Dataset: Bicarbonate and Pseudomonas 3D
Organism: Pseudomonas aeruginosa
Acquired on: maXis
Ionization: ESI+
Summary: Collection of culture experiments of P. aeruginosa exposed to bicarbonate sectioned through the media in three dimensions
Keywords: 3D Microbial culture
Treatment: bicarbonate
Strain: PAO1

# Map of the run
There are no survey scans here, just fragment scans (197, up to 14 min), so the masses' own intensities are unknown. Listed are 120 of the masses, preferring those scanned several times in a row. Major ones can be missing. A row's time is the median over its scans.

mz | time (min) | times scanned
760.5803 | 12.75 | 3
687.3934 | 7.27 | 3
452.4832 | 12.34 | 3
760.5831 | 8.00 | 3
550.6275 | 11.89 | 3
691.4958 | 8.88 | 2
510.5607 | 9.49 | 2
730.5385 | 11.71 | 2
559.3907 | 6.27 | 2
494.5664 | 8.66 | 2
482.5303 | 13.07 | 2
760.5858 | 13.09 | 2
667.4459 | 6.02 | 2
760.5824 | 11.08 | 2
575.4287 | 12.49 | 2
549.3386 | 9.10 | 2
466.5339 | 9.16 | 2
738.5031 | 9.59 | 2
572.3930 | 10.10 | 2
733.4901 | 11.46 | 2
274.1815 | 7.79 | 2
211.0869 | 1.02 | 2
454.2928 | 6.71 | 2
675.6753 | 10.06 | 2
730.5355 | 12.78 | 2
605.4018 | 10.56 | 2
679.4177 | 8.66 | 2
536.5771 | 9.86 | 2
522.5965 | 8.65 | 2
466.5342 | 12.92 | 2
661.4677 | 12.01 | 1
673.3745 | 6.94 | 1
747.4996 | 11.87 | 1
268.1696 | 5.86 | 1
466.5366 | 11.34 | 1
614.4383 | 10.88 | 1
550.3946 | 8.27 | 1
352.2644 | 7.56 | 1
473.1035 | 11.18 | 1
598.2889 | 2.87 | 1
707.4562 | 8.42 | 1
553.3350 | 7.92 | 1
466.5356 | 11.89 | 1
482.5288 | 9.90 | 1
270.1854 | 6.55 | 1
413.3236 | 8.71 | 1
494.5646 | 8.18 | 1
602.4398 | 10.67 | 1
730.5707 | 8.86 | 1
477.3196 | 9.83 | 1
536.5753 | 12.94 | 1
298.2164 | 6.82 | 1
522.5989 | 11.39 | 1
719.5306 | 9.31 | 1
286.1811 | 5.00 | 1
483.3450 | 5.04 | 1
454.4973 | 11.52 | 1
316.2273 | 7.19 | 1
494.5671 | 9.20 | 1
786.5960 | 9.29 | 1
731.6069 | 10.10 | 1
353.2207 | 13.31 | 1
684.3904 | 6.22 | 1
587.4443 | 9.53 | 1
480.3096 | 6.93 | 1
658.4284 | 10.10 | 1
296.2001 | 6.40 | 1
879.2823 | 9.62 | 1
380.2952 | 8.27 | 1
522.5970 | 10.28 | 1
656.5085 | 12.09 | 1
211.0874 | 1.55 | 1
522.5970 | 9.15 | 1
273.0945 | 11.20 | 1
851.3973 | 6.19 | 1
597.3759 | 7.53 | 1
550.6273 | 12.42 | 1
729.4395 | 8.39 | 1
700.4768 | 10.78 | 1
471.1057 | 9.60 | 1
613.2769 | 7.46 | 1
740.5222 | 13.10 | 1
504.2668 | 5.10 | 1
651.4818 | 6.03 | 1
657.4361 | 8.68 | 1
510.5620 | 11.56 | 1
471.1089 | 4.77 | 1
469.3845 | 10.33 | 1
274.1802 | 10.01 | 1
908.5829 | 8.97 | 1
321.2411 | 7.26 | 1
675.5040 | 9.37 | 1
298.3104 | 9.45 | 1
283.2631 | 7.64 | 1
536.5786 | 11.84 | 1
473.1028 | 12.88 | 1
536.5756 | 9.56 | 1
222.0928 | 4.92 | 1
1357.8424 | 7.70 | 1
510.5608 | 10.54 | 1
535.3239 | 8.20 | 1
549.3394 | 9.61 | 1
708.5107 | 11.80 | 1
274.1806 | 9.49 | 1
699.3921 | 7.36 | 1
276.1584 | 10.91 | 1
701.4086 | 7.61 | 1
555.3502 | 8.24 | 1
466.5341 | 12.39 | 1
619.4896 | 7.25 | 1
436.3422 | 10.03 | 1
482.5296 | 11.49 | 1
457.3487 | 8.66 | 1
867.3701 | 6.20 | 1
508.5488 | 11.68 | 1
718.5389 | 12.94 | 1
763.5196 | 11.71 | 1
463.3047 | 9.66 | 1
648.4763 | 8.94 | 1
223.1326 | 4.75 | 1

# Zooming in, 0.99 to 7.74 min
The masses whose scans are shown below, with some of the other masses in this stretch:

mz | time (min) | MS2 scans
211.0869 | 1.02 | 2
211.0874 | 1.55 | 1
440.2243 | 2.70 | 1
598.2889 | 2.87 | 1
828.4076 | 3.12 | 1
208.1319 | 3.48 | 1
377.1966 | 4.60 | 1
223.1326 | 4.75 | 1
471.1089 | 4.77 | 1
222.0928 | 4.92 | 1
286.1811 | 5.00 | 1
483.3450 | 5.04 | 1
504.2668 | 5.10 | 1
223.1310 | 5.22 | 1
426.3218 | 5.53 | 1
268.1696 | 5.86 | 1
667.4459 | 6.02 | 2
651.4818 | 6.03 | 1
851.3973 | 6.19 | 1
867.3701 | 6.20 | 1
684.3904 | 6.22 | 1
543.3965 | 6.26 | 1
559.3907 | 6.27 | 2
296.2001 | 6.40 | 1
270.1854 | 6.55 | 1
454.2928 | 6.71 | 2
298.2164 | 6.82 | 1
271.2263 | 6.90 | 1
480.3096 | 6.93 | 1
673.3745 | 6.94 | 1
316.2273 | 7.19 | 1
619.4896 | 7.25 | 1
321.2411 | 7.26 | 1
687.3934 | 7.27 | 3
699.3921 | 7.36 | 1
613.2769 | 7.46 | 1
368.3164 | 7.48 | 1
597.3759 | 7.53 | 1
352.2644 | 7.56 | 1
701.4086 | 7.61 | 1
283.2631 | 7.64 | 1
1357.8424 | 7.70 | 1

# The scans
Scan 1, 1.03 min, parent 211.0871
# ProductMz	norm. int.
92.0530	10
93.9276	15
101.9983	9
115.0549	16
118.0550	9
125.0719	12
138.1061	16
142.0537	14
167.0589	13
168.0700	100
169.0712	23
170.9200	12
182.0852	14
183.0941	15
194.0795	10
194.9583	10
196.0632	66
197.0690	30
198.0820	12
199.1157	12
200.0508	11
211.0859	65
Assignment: C13H11N2O+; most likely C13H10N2O as [M+H]+. No structure assigned.

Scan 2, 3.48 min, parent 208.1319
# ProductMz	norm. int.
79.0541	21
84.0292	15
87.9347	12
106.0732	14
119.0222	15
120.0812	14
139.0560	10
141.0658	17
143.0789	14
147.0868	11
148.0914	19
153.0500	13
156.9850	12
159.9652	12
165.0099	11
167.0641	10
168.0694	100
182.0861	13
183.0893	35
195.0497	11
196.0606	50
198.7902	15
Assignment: Best ion formula, uncertain: C12H18NO2+. This scan alone may not settle the call. Much of the strong signal is not assigned to this ion.

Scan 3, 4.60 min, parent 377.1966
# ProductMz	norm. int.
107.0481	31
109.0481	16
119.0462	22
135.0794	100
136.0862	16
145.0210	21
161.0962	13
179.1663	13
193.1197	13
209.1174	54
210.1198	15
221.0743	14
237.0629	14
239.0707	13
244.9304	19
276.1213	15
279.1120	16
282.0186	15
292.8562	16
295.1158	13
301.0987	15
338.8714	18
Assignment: Likely Bisphenol A bis(2,3-dihydroxypropyl) ether, CC(C)(c1ccc(OCC(O)CO)cc1)c1ccc(OCC(O)CO)cc1 (C21H28O6, [M+H]+). Much of the strong signal is not assigned to this ion.

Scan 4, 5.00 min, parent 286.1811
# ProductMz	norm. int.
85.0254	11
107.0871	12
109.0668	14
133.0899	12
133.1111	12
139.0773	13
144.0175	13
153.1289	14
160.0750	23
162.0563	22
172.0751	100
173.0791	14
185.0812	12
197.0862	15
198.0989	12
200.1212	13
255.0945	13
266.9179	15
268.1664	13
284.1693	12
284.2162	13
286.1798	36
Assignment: Composition C18H24NO2+; not identified further. This scan alone may not settle the call. Much of the strong signal is not assigned to this ion.

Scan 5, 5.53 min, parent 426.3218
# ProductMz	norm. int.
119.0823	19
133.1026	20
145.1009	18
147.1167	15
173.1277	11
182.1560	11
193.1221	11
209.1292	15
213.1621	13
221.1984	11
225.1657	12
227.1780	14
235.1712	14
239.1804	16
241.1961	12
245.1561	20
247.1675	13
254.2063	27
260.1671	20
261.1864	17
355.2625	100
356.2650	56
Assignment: Likely cholic acid, CC(CCC(=O)O)C1CCC2C3C(O)CC4CC(O)CCC4(C)C3CC(O)C12C or a close isomer (C24H40O5, [M+NH4]+).

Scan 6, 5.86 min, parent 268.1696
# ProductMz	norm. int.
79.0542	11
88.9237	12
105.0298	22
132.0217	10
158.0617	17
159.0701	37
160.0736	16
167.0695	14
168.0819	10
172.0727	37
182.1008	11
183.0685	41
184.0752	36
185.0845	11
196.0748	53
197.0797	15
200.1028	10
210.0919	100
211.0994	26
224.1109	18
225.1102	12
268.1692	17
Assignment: Ranked ion formulas (unconfirmed): C18H22NO+, score 0.88. If right, neutral C18H21NO, [M+H]+. If C18H22NO+: fragments: 210.0919 C14H12NO+, 196.0748 C13H10NO+, 184.0752 C12H10NO+, 79.0542 C6H7+.

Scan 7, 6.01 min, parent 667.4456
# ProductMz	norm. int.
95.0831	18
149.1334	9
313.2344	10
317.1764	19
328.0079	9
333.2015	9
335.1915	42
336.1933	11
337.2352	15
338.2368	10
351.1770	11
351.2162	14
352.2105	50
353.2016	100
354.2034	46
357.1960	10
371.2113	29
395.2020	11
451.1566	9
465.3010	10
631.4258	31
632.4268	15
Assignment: Neutral losses: 2 H2O to 631.4258. By mass alone: 149.1334 C11H17+.

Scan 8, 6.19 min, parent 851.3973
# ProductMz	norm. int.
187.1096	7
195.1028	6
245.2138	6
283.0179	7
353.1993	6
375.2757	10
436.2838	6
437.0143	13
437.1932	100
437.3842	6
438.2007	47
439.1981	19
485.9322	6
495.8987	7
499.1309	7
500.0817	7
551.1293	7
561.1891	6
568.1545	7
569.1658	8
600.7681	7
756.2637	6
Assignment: Best ion formula, uncertain: C48H60NaO12+. This scan alone may not settle the call.
Peaks:
  551.1293 C30H24NaO9+
  375.2757 C20H39O6+
  195.1028 C11H15O3+
  187.1096 C11H16NaO+

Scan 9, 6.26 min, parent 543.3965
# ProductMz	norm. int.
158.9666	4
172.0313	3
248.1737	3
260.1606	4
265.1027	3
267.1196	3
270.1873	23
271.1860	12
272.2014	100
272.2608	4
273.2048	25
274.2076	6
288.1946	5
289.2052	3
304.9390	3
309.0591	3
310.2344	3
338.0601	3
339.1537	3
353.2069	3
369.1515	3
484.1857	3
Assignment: Best ion formula, uncertain: C36H51N2O2+. This scan alone may not settle the call.
Peaks:
  288.1946 C18H26NO2+
  272.2014 C18H26NO+

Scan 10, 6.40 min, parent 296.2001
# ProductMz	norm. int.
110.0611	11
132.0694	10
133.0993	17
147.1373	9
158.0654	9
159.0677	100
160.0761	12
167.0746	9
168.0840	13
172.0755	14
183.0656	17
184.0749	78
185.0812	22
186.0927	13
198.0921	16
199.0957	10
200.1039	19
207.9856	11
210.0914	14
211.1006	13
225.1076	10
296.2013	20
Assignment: Ranked ion formulas (unconfirmed): C20H26NO+, score 0.74. If right, neutral C20H25NO, [M+H]+. If C20H26NO+: fragments: 210.0914 C14H12NO+, 198.0921 C13H12NO+, 184.0749 C12H10NO+, 172.0755 C11H10NO+, 160.0761 C10H10NO+, 110.0611 C6H8NO+.

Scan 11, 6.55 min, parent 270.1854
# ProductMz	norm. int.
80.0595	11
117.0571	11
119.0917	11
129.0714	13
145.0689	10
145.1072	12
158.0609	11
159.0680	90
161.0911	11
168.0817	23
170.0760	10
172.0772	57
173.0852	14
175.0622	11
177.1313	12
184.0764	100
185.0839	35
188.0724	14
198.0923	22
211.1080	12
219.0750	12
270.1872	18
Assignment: No confident match or formula.

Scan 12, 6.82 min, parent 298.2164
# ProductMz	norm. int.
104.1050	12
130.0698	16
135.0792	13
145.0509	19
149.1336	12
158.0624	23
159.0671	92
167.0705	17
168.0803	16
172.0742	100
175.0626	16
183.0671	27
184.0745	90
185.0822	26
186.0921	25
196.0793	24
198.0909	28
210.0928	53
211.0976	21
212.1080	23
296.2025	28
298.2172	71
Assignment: Ranked ion formulas (unconfirmed): C20H28NO+, score 0.89. If right, neutral C20H27NO, [M+H]+. If C20H28NO+: peaks explained: 212.1080 C14H14NO+, 198.0909 C13H12NO+, 186.0921 C12H12NO+, 172.0742 C11H10NO+, 168.0803 C12H10N+, 135.0792 C9H11O+.

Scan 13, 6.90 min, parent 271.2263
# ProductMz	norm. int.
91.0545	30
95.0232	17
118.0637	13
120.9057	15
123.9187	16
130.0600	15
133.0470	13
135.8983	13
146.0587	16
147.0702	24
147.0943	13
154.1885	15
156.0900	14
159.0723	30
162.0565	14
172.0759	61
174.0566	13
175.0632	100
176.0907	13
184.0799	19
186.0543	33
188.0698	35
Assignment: No confident match or formula.

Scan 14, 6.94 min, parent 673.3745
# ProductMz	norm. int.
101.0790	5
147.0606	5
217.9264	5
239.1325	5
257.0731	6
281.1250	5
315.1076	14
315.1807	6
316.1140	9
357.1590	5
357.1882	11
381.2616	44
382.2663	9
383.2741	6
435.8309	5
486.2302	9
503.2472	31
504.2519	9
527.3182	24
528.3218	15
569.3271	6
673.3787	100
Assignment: Best ion formula, uncertain: C32H58NaO13+.
Peaks:
  673.3787 C32H58NaO13+ (precursor)
  527.3182 C26H48NaO9+ (loss of C6H10O4)
  383.2741 C20H40NaO5+
  315.1807 C16H27O6+
  315.1076 C14H19O8+
Ranked candidates for C32H58O13 [M+Na]+:
  Rha-Rha-C10-C10, CCCCCCCC(CC(=O)O)OC(=O)CC(CCCCCCC)OC1OC(C)C(O)C(O)C1OC1OC(C)C(O)C(O)C1O (0.38)
  not listed (0.62)

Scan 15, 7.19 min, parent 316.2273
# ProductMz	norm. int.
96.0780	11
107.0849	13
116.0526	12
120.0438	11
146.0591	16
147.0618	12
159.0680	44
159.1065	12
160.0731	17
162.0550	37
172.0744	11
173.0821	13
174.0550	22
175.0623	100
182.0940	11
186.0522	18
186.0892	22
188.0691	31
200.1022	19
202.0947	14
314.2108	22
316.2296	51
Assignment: Ranked ion formulas (unconfirmed): C20H30NO2+, score 0.68. If right, neutral C20H29NO2, [M+H]+. If C20H30NO2+: assigned ions: 188.0691 C11H10NO2+, 174.0550 C10H8NO2+, 172.0744 C11H10NO+, 162.0550 C9H8NO2+, 146.0591 C9H8NO+, 120.0438 C7H6NO+, 107.0849 C8H11+.

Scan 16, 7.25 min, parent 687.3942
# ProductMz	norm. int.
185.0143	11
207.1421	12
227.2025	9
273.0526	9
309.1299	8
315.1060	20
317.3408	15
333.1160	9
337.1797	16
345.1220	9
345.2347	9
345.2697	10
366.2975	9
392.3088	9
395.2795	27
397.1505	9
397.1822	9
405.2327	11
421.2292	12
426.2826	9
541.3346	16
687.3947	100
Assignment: Best ion formula, uncertain: C33H60NaO13+. This scan alone may not settle the call.

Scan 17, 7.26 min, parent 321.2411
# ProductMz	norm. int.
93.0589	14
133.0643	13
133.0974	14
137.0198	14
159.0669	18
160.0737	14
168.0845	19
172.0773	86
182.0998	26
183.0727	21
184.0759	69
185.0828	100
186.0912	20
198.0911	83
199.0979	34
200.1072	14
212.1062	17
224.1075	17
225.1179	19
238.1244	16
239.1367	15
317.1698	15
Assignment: Unknown.

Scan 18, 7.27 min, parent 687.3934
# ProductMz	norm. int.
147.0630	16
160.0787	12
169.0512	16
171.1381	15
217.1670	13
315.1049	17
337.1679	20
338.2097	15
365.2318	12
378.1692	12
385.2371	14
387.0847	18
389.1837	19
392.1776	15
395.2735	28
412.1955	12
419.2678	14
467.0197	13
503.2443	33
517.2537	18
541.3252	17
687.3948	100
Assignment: Best ion formula, uncertain: C33H60NaO13+. This scan alone may not settle the call.

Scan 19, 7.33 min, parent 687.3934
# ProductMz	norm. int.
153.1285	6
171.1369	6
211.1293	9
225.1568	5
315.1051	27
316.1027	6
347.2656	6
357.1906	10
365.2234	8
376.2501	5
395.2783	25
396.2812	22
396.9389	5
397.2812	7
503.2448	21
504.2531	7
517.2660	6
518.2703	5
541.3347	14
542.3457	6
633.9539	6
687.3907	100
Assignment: Best ion formula, uncertain: C33H60NaO13+.
Peaks:
  687.3907 C33H60NaO13+ (precursor)
  541.3347 C27H50NaO9+ (loss of C6H10O4)
  517.2660 C25H41O11+
  211.1293 C10H20NaO3+
  171.1369 C10H19O2+

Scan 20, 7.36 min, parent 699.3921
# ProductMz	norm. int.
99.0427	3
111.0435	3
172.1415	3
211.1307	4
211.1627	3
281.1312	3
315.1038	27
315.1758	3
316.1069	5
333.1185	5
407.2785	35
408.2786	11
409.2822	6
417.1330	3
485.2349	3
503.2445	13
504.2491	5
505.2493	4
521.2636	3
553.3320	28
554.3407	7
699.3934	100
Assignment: C34H60NaO13+; most likely C34H60O13 as [M+Na]+. No structure assigned.
Peaks:
  699.3934 C34H60NaO13+ (precursor)
  553.3320 C28H50NaO9+ (loss of C6H10O4)
  417.1330 C16H26NaO11+
  333.1185 C14H21O9+
  315.1038 C12H20NaO8+
  211.1307 C10H20NaO3+
  111.0435 C6H7O2+
Ranked candidates for C34H60O13 [M+Na]+:
  CCCCCCCC=CC(CC(=O)O)OC(=O)CC(CCCCCCC)OC1OC(C)C(O)C(O)C1OC1OC(C)C(O)C(O)C1O (in silico) (0.12)
  not listed (0.88)

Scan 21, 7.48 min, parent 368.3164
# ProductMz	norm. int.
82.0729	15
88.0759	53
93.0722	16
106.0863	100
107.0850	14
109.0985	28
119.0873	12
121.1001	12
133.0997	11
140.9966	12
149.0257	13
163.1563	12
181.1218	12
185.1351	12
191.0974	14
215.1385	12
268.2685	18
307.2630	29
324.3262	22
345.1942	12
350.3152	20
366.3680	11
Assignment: Tentatively the lipid FA 18:2 amide of diethanolamine (C22H41NO3, [M+H]+).
Peaks:
  324.3262 C21H42NO+ (loss of CO2)
  307.2630 C20H35O2+ (loss of C2H7NO)
  181.1218 C11H17O2+ (loss of C11H25NO)
  121.1001 C9H13+
  107.0850 C8H11+
  106.0863 C4H12NO2+
  88.0759 C4H10NO+

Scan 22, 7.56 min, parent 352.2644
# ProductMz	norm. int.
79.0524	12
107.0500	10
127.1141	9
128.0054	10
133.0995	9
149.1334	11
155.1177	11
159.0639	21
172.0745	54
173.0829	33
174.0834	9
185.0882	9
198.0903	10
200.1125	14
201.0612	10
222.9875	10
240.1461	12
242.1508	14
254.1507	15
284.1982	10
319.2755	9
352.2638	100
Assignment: C24H34NO+; most likely C24H33NO as [M+H]+. No structure assigned.

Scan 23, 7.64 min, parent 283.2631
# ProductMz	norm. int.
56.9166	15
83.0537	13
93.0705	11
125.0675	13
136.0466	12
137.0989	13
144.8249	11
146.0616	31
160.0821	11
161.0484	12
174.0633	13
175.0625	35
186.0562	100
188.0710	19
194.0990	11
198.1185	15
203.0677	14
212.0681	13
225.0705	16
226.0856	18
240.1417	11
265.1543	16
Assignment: Best ion formula, uncertain: C18H35O2+. Much of the strong signal is not assigned to this ion.

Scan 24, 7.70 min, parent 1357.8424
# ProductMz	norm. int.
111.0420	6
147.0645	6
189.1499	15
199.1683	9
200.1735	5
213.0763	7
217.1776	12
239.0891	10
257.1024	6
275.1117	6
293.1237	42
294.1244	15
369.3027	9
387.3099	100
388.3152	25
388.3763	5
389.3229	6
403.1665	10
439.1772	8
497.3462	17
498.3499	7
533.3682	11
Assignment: Best ion formula, uncertain: C68H125O26+.
Peaks:
  497.3462 C28H49O7+
  403.1665 C29H23O2+
  389.3229 C22H45O5+
  387.3099 C22H43O5+
  293.1237 C12H21O8+
  275.1117 C12H19O7+
  257.1024 C12H17O6+
  239.0891 C12H15O5+
  213.0763 C10H13O5+
  199.1683 C12H23O2+
  147.0645 C6H11O4+
Ranked candidates for C34H62O13 [2M+H]+:
  CCCCCCCCCC(CC(=O)OC(CCCCCCC)CC(=O)O)OC1OC(C)C(O)C(O)C1OC1OC(C)C(O)C(O)C1O (0.10)
  CCCCCCCCCC(CC(=O)O)OC(=O)CC(CCCCCCC)OC1OC(C)C(O)C(O)C1OC1OC(C)C(O)C(O)C1O (0.07)
  not listed (0.83)

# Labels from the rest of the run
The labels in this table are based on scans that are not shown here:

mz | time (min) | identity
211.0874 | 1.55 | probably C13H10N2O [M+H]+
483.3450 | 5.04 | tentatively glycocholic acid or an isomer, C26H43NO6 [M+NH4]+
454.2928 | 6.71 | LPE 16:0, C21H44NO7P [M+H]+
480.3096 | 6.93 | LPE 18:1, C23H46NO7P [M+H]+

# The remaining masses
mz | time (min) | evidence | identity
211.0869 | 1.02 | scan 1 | probably C13H10N2O [M+H]+
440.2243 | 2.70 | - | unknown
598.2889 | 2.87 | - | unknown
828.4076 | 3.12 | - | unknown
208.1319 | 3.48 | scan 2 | tentatively C12H18NO2+ (the spectrum may be mixed)
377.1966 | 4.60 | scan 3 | likely Bisphenol A bis(2,3-dihydroxypropyl) ether, C21H28O6 [M+H]+ (the spectrum may be mixed), usually a lab contaminant
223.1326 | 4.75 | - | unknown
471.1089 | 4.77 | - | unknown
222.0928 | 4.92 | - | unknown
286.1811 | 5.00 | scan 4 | probably C18H24NO2+ (the spectrum may be mixed)
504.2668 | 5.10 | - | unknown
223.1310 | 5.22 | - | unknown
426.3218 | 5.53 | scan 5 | likely cholic acid or an isomer, C24H40O5 [M+NH4]+
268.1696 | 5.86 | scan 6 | unknown
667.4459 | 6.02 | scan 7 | unknown
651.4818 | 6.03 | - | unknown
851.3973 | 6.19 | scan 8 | tentatively C48H60NaO12+
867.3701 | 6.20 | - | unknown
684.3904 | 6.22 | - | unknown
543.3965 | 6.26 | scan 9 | tentatively C36H51N2O2+
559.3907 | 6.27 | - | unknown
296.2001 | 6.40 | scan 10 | unknown
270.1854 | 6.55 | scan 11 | unknown
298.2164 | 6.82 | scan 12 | unknown
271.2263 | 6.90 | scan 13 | unknown
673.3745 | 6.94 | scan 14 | tentatively C32H58NaO13+
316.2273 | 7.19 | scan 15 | unknown
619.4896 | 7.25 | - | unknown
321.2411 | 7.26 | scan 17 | unknown
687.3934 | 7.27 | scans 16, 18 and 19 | tentatively C33H60NaO13+
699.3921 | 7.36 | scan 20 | probably C34H60O13 [M+Na]+
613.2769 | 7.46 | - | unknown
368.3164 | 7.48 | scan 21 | tentatively FA 18:2 amide of diethanolamine, C22H41NO3 [M+H]+, usually a lab contaminant
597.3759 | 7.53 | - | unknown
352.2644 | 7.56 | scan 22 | probably C24H33NO [M+H]+
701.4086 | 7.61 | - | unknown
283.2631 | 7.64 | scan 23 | tentatively C18H35O2+ (the spectrum may be mixed)
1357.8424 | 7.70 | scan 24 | tentatively C68H125O26+